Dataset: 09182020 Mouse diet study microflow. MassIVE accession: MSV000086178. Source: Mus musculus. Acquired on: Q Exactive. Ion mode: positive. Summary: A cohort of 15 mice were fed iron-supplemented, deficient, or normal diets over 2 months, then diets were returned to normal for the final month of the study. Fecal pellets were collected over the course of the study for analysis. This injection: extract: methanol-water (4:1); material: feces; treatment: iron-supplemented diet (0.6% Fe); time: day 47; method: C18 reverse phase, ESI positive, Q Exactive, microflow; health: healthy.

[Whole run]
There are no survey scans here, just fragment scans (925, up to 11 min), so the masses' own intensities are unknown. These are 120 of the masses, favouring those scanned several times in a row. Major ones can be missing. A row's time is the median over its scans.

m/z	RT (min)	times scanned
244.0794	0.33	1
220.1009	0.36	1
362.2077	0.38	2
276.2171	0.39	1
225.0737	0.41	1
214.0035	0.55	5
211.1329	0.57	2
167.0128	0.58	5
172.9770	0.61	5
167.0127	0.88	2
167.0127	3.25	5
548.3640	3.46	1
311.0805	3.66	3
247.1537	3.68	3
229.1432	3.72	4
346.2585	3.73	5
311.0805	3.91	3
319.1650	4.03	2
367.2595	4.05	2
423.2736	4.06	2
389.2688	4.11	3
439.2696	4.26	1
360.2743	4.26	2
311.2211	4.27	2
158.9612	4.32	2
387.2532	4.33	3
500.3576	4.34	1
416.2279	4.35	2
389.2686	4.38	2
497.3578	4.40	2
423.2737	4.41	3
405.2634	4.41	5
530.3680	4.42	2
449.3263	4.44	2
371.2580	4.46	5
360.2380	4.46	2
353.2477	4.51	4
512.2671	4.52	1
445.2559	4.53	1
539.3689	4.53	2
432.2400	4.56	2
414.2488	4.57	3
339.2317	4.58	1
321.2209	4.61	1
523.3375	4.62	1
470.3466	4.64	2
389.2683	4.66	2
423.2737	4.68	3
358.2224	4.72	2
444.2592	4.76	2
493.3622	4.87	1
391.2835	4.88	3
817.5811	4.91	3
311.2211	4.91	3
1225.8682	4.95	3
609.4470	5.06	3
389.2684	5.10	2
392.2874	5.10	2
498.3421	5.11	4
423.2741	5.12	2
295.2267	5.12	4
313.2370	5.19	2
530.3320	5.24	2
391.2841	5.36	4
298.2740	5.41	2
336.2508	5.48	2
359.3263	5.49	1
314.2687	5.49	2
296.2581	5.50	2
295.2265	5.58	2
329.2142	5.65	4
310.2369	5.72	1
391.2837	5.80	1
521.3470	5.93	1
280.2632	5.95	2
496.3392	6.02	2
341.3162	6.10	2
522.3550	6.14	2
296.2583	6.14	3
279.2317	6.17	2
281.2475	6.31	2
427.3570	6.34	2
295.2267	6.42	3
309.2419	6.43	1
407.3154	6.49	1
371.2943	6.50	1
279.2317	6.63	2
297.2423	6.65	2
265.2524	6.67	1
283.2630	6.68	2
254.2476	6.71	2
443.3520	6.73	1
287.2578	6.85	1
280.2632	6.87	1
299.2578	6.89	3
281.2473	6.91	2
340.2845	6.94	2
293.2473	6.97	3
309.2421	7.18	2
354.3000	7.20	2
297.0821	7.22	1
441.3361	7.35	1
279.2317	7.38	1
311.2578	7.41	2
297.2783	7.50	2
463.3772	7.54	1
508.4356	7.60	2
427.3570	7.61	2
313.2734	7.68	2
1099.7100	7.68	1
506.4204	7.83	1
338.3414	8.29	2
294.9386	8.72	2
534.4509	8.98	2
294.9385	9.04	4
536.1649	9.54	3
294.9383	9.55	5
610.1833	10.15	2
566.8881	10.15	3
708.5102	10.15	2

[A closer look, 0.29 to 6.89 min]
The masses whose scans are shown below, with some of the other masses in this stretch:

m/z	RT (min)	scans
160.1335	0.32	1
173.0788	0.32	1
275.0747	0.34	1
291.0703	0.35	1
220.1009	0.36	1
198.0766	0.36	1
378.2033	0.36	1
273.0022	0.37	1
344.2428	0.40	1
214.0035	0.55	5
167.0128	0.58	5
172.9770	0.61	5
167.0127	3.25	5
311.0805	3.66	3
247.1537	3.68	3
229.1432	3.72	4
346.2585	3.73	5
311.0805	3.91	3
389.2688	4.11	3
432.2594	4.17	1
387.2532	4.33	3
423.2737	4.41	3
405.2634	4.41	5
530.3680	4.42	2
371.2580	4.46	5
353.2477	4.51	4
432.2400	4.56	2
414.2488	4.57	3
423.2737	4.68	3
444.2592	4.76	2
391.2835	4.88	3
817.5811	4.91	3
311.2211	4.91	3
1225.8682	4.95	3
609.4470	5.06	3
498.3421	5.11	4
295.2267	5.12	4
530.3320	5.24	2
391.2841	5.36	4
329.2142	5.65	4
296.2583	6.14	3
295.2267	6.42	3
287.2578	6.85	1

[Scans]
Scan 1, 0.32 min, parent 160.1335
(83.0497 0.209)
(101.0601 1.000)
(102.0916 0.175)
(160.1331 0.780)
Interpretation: Ion C8H18NO2+, likely [M]+ of C8H18NO2; structure open. Estimated probability 0.71.
Structure candidates for C8H18NO2 [M]+, most likely first: (2-hydroxy-4-oxopentyl)-trimethylazanium, CC(=O)CC(O)C[N+](C)(C)C (46%) | something else (54%)
Peak assignments: m/z 83.0497 C5H7O+ | m/z 101.0601 C5H9O2+ (C3H9N lost) | m/z 102.0916 C5H12NO+ (C3H6O lost) | m/z 160.1331 precursor

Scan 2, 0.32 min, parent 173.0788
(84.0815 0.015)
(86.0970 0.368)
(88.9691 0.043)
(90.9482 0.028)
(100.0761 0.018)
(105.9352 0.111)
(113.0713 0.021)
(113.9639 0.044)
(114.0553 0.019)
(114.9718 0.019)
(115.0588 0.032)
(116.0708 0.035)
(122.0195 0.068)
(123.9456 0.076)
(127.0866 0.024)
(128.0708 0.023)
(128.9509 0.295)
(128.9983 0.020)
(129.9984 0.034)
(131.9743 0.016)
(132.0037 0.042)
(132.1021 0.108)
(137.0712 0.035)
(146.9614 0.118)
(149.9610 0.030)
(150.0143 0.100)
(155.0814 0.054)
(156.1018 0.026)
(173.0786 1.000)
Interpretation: Low-mass fragments fit 128.0708 C6H10NO2+, 127.0866 C6H11N2O+, 116.0708 C5H10NO2+, 114.0553 C5H8NO2+, 113.0713 C5H9N2O+.

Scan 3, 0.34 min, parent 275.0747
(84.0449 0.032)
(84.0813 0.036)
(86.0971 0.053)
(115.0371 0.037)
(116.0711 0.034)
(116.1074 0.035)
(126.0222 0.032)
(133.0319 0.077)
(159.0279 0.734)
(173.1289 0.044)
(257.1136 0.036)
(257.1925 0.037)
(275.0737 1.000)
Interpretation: Not annotated.

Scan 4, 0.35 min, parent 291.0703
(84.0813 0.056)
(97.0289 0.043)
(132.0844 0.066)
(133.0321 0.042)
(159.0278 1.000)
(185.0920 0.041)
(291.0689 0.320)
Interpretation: [M+Na]+ of C10H12N4O5, probably Inosine, O=c1nc[nH]c2c1ncn2C1OC(CO)C(O)C1O. Estimated probability 0.72.
Structure candidates for C10H12N4O5 [M+Na]+, most likely first: Inosine, O=c1nc[nH]c2c1ncn2C1OC(CO)C(O)C1O (72%) | O=C1N=CN=C2C1C=NN2C1OC(CO)C(O)C1O (4%) | something else (24%)
Peak assignments: m/z 84.0813 C5H10N+ | m/z 97.0289 C5H5O2+ (C5H7N4NaO3 lost) | m/z 159.0278 C5H4N4NaO+ (C5H8O4 lost) | m/z 291.0689 precursor

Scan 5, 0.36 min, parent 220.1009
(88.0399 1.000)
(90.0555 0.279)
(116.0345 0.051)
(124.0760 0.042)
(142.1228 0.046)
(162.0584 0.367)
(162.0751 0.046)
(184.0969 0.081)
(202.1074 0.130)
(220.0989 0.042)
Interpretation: Ion C9H18NO3S+, likely [M+H]+ of C9H17NO3S; structure open. Estimated probability 0.82. Class: Carboxylic acids and derivatives.
Structure candidates for C9H17NO3S [M+H]+, most likely first: CSCCC(NCCC(C)=O)C(=O)O (in silico) (17%) | CC(=O)CC(C)NC(CCS)C(=O)O (13%) | something else (70%)
Peak assignments: m/z 88.0399 C3H6NO2+ (C6H12OS lost) | m/z 90.0555 C3H8NO2+ (C6H10OS lost) | m/z 116.0345 C4H6NO3+ (C5H12S lost) | m/z 124.0760 C7H10NO+ | m/z 142.1228 C8H16NO+ (CH2O2S lost) | m/z 162.0584 C6H12NO2S+ (C3H6O lost) | m/z 184.0969 C9H14NO3+ | m/z 220.0989 precursor

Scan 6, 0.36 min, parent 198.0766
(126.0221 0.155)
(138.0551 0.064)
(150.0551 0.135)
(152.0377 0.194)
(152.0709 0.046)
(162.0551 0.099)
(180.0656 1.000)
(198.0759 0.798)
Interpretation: Ion C9H12NO4+, likely [M+H]+ of C9H11NO4; structure open. Estimated probability 0.89.
Structure candidates for C9H11NO4 [M+H]+, most likely first: 3-hydroxy-2-(4-hydroxyanilino)propanoic acid, O=C(O)C(CO)Nc1ccc(O)cc1 (22%) | O=C(O)c1ccc(O)c(NCCO)c1 (in silico) (11%) | something else (67%)
Peak assignments: m/z 138.0551 C7H8NO2+ (C2H4O2 lost) | m/z 150.0551 C8H8NO2+ (CH4O2 lost) | m/z 152.0709 C8H10NO2+ (CH2O2 lost) | m/z 162.0551 C9H8NO2+ (2 H2O lost) | m/z 180.0656 C9H10NO3+ (H2O lost) | m/z 198.0759 precursor

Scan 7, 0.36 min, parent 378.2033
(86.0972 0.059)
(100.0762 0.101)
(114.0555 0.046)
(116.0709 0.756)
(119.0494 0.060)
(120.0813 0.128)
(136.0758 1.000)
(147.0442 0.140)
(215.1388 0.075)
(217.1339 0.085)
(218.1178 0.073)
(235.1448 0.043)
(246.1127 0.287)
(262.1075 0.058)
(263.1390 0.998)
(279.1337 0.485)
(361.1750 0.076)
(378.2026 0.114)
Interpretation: [M+H]+ of C19H27N3O5; a weak lead is Val-Tyr-Pro, CC(C)C(N)C(=O)NC(Cc1ccc(O)cc1)C(=O)N1CCCC1C(=O)O or something close to it. Estimated probability 0.52. Class: Carboxylic acids and derivatives.
Structure candidates for C19H27N3O5 [M+H]+, most likely first: Val-Tyr-Pro, CC(C)C(N)C(=O)NC(Cc1ccc(O)cc1)C(=O)N1CCCC1C(=O)O (13%) | NCCCCC(=O)NC(Cc1ccc(O)cc1)C(=O)N1CCCC1C(=O)O (in silico) (11%) | Tyr-Val-Pro, CC(C)C(NC(=O)C(N)Cc1ccc(O)cc1)C(=O)N1CCCC1C(=O)O (7%) | something else (69%)
Peak assignments: m/z 86.0972 C5H12N+ | m/z 100.0762 C5H10NO+ | m/z 114.0555 C5H8NO2+ | m/z 116.0709 C5H10NO2+ | m/z 119.0494 C8H7O+ | m/z 120.0813 C8H10N+ | m/z 136.0758 C8H10NO+ | m/z 147.0442 C9H7O2+ | m/z 215.1388 C10H19N2O3+ (C9H9NO2 lost) | m/z 217.1339 C13H17N2O+ (C6H11NO4 lost) | m/z 218.1178 C13H16NO2+ (C6H12N2O3 lost) | m/z 235.1448 C13H19N2O2+ (C6H9NO3 lost) | m/z 246.1127 C14H16NO3+ (C5H12N2O2 lost) | m/z 262.1075 C14H16NO4+ (C5H12N2O lost) | m/z 263.1390 C14H19N2O3+ (C5H9NO2 lost) | m/z 279.1337 C14H19N2O4+ (C5H9NO lost) | m/z 378.2026 precursor

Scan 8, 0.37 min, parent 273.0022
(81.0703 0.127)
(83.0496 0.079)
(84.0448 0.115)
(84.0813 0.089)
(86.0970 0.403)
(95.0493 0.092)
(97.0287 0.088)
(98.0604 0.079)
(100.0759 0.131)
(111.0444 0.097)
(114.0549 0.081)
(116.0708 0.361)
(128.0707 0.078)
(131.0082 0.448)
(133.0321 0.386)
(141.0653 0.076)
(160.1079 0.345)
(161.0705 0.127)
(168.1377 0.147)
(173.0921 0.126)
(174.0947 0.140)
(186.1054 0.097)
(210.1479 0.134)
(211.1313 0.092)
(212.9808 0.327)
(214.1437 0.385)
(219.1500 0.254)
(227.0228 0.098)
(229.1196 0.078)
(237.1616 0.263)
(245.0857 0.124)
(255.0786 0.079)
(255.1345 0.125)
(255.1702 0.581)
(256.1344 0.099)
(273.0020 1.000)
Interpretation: Mass differences fit C2H4O2 to 212.9808.

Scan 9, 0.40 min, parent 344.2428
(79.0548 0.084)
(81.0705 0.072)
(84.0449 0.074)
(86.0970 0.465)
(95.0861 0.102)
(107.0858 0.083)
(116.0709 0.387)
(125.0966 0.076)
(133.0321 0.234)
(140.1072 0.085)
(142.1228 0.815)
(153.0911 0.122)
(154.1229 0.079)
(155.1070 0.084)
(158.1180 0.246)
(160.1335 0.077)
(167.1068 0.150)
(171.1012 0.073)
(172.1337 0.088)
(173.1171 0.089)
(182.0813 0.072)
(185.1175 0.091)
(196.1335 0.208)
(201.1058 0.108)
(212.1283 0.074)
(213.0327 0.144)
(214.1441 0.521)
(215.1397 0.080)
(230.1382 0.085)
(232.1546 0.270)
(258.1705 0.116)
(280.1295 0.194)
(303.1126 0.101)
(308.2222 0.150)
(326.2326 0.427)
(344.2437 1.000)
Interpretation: Composition C18H34NO5+; not identified further. Estimated probability 0.97.
Peak assignments: m/z 79.0548 C6H7+ | m/z 81.0705 C6H9+ | m/z 84.0449 C4H6NO+ | m/z 86.0970 C5H12N+ | m/z 95.0861 C7H11+ | m/z 107.0858 C8H11+ | m/z 116.0709 C5H10NO2+ | m/z 125.0966 C8H13O+ | m/z 140.1072 C8H14NO+ | m/z 142.1228 C8H16NO+ | m/z 153.0911 C9H13O2+ (C9H21NO3 lost) | m/z 154.1229 C9H16NO+ (C9H18O4 lost) | m/z 155.1070 C9H15O2+ (C9H19NO3 lost) | m/z 158.1180 C8H16NO2+ (C10H18O3 lost) | m/z 160.1335 C8H18NO2+ (C10H16O3 lost) | m/z 167.1068 C10H15O2+ (C8H19NO3 lost) | m/z 171.1012 C9H15O3+ (C9H19NO2 lost) | m/z 172.1337 C9H18NO2+ (C9H16O3 lost) | m/z 173.1171 C9H17O3+ (C9H17NO2 lost) | m/z 182.0813 C9H12NO3+ | m/z 185.1175 C10H17O3+ (C8H17NO2 lost) | m/z 196.1335 C11H18NO2+ (C7H16O3 lost) | m/z 212.1283 C11H18NO3+ (C7H16O2 lost) | m/z 214.1441 C11H20NO3+ (C7H14O2 lost) | m/z 230.1382 C11H20NO4+ (C7H14O lost) | m/z 232.1546 C11H22NO4+ (C7H12O lost) | m/z 258.1705 C13H24NO4+ (C5H10O lost) | m/z 308.2222 C18H30NO3+ (2 H2O lost) | m/z 326.2326 C18H32NO4+ (H2O lost) | m/z 344.2437 precursor

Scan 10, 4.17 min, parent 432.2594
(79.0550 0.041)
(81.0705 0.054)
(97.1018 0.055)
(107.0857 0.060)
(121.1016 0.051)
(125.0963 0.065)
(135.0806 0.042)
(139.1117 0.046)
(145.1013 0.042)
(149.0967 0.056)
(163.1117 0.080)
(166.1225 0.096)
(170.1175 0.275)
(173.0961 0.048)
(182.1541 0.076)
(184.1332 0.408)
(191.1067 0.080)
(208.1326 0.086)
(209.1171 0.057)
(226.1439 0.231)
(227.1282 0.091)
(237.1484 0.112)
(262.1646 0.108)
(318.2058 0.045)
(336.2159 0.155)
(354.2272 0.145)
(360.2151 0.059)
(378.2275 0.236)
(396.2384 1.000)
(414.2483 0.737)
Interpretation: C21H38NO8+ fits the precursor's mass; [M+H]+ of C21H37NO8. Structure not assigned.
Peak assignments: m/z 79.0550 C6H7+ | m/z 81.0705 C6H9+ | m/z 97.1018 C7H13+ | m/z 107.0857 C8H11+ | m/z 125.0963 C8H13O+ | m/z 135.0806 C9H11O+ | m/z 139.1117 C9H15O+ | m/z 145.1013 C11H13+ | m/z 149.0967 C10H13O+ | m/z 163.1117 C11H15O+ | m/z 166.1225 C10H16NO+ | m/z 170.1175 C9H16NO2+ | m/z 173.0961 C12H13O+ | m/z 182.1541 C11H20NO+ | m/z 184.1332 C10H18NO2+ | m/z 191.1067 C12H15O2+ | m/z 208.1326 C12H18NO2+ | m/z 209.1171 C12H17O3+ | m/z 226.1439 C12H20NO3+ | m/z 227.1282 C12H19O4+ | m/z 237.1484 C14H21O3+ (C7H17NO5 lost) | m/z 262.1646 C12H24NO5+ (C9H14O3 lost) | m/z 354.2272 C19H32NO5+ (C2H6O3 lost) | m/z 378.2275 C21H32NO5+ (3 H2O lost) | m/z 396.2384 C21H34NO6+ (2 H2O lost) | m/z 414.2483 C21H36NO7+ (H2O lost)

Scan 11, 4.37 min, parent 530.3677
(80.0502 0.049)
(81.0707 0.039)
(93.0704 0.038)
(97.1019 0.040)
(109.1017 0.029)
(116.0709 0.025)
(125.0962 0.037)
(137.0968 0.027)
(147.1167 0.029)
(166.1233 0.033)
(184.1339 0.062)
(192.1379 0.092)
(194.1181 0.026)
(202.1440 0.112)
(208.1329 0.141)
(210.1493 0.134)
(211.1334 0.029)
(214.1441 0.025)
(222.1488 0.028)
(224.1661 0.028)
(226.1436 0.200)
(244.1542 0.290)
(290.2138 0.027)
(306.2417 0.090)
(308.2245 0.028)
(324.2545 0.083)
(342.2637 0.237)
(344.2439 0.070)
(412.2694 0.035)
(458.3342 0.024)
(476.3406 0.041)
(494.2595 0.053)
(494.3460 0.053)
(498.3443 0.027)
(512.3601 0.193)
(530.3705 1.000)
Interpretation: Ion formula probably C28H52NO8+. Estimated probability 0.87.
Peak assignments: m/z 80.0502 C5H6N+ | m/z 81.0707 C6H9+ | m/z 93.0704 C7H9+ | m/z 97.1019 C7H13+ | m/z 109.1017 C8H13+ | m/z 116.0709 C5H10NO2+ | m/z 125.0962 C8H13O+ | m/z 137.0968 C9H13O+ | m/z 147.1167 C11H15+ | m/z 166.1233 C10H16NO+ | m/z 184.1339 C10H18NO2+ | m/z 192.1379 C12H18NO+ | m/z 194.1181 C11H16NO2+ | m/z 202.1440 C10H20NO3+ | m/z 208.1329 C12H18NO2+ | m/z 210.1493 C12H20NO2+ | m/z 211.1334 C12H19O3+ | m/z 214.1441 C11H20NO3+ | m/z 222.1488 C13H20NO2+ | m/z 226.1436 C12H20NO3+ | m/z 244.1542 C12H22NO4+ | m/z 324.2545 C19H34NO3+ | m/z 342.2637 C19H36NO4+ (C9H16O4 lost) | m/z 344.2439 C18H34NO5+ (C10H18O3 lost) | m/z 412.2694 C22H38NO6+ (C6H14O2 lost) | m/z 498.3443 C27H48NO7+ (CH4O lost) | m/z 512.3601 C28H50NO7+ (H2O lost) | m/z 530.3705 precursor

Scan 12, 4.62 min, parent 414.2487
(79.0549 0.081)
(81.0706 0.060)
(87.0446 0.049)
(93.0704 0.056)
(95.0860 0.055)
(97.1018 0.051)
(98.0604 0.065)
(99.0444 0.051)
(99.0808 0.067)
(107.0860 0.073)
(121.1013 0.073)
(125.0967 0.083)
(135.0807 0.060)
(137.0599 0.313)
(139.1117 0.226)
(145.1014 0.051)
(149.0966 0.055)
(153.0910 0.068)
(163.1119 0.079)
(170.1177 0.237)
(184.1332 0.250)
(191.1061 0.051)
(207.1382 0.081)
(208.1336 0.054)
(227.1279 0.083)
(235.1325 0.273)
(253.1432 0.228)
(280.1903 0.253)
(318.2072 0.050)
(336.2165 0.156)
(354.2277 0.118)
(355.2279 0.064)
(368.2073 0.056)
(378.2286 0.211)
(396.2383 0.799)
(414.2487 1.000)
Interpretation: Ion C21H36NO7+; neutral C21H35NO7, RDBE 5; structure open.
Peak assignments: m/z 79.0549 C6H7+ | m/z 81.0706 C6H9+ | m/z 87.0446 C4H7O2+ | m/z 93.0704 C7H9+ | m/z 95.0860 C7H11+ | m/z 97.1018 C7H13+ | m/z 98.0604 C5H8NO+ | m/z 99.0444 C5H7O2+ | m/z 99.0808 C6H11O+ | m/z 107.0860 C8H11+ | m/z 125.0967 C8H13O+ | m/z 135.0807 C9H11O+ | m/z 137.0599 C8H9O2+ | m/z 139.1117 C9H15O+ | m/z 145.1014 C11H13+ | m/z 149.0966 C10H13O+ | m/z 153.0910 C9H13O2+ | m/z 163.1119 C11H15O+ | m/z 170.1177 C9H16NO2+ | m/z 184.1332 C10H18NO2+ | m/z 191.1061 C12H15O2+ | m/z 207.1382 C13H19O2+ | m/z 208.1336 C12H18NO2+ | m/z 227.1279 C12H19O4+ (C9H17NO3 lost) | m/z 235.1325 C14H19O3+ (C7H17NO4 lost) | m/z 253.1432 C14H21O4+ (C7H15NO3 lost) | m/z 280.1903 C16H26NO3+ (C5H10O4 lost) | m/z 318.2072 C19H28NO3+ | m/z 336.2165 C19H30NO4+ (C2H6O3 lost) | m/z 354.2277 C19H32NO5+ (C2H4O2 lost) | m/z 368.2073 C19H30NO6+ (C2H6O lost) | m/z 378.2286 C21H32NO5+ (2 H2O lost) | m/z 396.2383 C21H34NO6+ (H2O lost) | m/z 414.2487 precursor

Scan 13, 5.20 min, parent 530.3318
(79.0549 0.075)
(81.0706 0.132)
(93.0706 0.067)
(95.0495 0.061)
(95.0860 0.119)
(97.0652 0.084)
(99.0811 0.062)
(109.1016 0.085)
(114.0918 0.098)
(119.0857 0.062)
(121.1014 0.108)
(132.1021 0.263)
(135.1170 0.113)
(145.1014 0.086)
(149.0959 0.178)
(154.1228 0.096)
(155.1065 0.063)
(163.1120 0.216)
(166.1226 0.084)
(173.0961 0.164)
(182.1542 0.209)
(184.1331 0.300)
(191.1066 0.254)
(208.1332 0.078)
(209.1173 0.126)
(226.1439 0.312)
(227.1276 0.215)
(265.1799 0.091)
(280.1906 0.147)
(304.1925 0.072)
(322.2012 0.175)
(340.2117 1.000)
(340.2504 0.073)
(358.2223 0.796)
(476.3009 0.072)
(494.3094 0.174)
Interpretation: Ion C27H48NO9+, likely [M+H]+ of C27H47NO9; structure open. Estimated probability 0.97.
Peak assignments: m/z 79.0549 C6H7+ | m/z 81.0706 C6H9+ | m/z 93.0706 C7H9+ | m/z 95.0495 C6H7O+ | m/z 95.0860 C7H11+ | m/z 97.0652 C6H9O+ | m/z 99.0811 C6H11O+ | m/z 109.1016 C8H13+ | m/z 114.0918 C6H12NO+ | m/z 119.0857 C9H11+ | m/z 132.1021 C6H14NO2+ | m/z 145.1014 C11H13+ | m/z 149.0959 C10H13O+ | m/z 154.1228 C9H16NO+ | m/z 155.1065 C9H15O2+ | m/z 163.1120 C11H15O+ | m/z 166.1226 C10H16NO+ | m/z 173.0961 C12H13O+ | m/z 182.1542 C11H20NO+ | m/z 184.1331 C10H18NO2+ | m/z 191.1066 C12H15O2+ | m/z 208.1332 C12H18NO2+ | m/z 209.1173 C12H17O3+ | m/z 226.1439 C12H20NO3+ | m/z 227.1276 C12H19O4+ | m/z 265.1799 C16H25O3+ | m/z 280.1906 C16H26NO3+ | m/z 322.2012 C18H28NO4+ | m/z 340.2117 C18H30NO5+ (C9H18O4 lost) | m/z 358.2223 C18H32NO6+ (C9H16O3 lost) | m/z 476.3009 C27H42NO6+ (3 H2O lost)

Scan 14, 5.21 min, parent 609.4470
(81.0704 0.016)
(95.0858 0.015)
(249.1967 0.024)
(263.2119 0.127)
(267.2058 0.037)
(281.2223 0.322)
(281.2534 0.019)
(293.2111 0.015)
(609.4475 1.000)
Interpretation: Level 4: C34H60N2O7 | [M+H]+.
Peak assignments: m/z 81.0704 C6H9+ | m/z 95.0858 C7H11+ | m/z 249.1967 C15H25N2O+ | m/z 263.2119 C16H27N2O+ | m/z 281.2223 C16H29N2O2+ | m/z 293.2111 C18H29O3+ | m/z 609.4475 precursor

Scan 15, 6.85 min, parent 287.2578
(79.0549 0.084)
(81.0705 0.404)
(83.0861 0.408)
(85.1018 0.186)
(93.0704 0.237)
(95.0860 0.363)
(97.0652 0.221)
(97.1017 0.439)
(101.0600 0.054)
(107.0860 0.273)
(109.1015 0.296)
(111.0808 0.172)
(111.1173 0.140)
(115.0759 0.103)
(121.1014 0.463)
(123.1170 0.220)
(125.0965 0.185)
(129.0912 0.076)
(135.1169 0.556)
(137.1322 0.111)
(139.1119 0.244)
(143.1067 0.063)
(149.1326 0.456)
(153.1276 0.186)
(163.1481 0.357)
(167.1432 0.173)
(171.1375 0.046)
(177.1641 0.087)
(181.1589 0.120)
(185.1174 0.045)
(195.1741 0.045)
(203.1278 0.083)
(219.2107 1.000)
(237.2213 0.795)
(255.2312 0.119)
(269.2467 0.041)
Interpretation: Ion C17H35O3+, likely [M+H]+ of C17H34O3; structure open. Estimated probability 0.99. Class: Fatty Acyls.
Peak assignments: m/z 79.0549 C6H7+ | m/z 81.0705 C6H9+ | m/z 83.0861 C6H11+ | m/z 85.1018 C6H13+ | m/z 93.0704 C7H9+ | m/z 95.0860 C7H11+ | m/z 97.0652 C6H9O+ | m/z 97.1017 C7H13+ (C10H22O3 lost) | m/z 101.0600 C5H9O2+ (C12H26O lost) | m/z 107.0860 C8H11+ | m/z 109.1015 C8H13+ | m/z 111.0808 C7H11O+ | m/z 111.1173 C8H15+ (C9H20O3 lost) | m/z 115.0759 C6H11O2+ (C11H24O lost) | m/z 123.1170 C9H15+ | m/z 125.0965 C8H13O+ | m/z 129.0912 C7H13O2+ (C10H22O lost) | m/z 137.1322 C10H17+ | m/z 139.1119 C9H15O+ | m/z 143.1067 C8H15O2+ (C9H20O lost) | m/z 149.1326 C11H17+ | m/z 153.1276 C10H17O+ | m/z 171.1375 C10H19O2+ (C7H16O lost) | m/z 219.2107 C16H27+ | m/z 237.2213 C16H29O+

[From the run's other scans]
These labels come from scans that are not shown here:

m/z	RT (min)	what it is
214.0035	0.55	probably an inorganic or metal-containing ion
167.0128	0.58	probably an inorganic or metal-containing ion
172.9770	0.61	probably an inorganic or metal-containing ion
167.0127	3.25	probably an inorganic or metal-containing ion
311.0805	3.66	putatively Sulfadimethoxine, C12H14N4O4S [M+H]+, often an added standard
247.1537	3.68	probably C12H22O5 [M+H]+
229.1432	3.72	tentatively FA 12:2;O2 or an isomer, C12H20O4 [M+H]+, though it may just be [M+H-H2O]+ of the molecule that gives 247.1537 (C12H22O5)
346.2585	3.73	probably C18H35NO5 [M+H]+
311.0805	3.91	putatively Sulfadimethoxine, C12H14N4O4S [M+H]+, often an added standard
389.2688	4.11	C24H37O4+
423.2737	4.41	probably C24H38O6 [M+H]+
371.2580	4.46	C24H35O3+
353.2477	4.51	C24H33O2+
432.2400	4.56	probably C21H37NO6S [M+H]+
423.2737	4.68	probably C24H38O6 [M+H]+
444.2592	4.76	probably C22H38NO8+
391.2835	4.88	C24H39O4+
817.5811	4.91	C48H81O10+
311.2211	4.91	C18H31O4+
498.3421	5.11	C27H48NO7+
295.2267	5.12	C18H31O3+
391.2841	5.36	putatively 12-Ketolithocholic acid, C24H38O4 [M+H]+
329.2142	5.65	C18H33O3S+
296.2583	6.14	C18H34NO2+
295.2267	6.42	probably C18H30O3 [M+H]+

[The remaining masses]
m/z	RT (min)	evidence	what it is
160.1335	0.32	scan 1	probably C8H18NO2 [M]+
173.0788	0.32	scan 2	unassigned
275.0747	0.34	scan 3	unassigned
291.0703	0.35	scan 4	likely Inosine, C10H12N4O5 [M+Na]+
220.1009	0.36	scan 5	probably C9H17NO3S [M+H]+
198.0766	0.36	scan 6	probably C9H11NO4 [M+H]+
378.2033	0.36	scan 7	tentatively Val-Tyr-Pro or an isomer, C19H27N3O5 [M+H]+
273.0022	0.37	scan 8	unassigned
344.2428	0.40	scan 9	C18H34NO5+
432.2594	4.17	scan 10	probably C21H37NO8 [M+H]+
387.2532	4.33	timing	probably [M+H-2H2O]+ of the molecule that gives 423.2737 (C24H38O6)
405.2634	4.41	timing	probably [M+H-H2O]+ of the molecule that gives 423.2737 (C24H38O6)
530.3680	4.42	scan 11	tentatively C28H52NO8+
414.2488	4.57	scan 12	C21H36NO7+
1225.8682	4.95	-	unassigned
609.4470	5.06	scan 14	probably C34H60N2O7 [M+H]+
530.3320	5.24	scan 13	probably C27H47NO9 [M+H]+
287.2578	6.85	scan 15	probably C17H34O3 [M+H]+

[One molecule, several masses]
- At 4.41 min, 3 masses probably come from one molecule, C24H38O6: 423.2737 [M+H]+, 405.2634 [M+H-H2O]+ and 387.2532 [M+H-2H2O]+.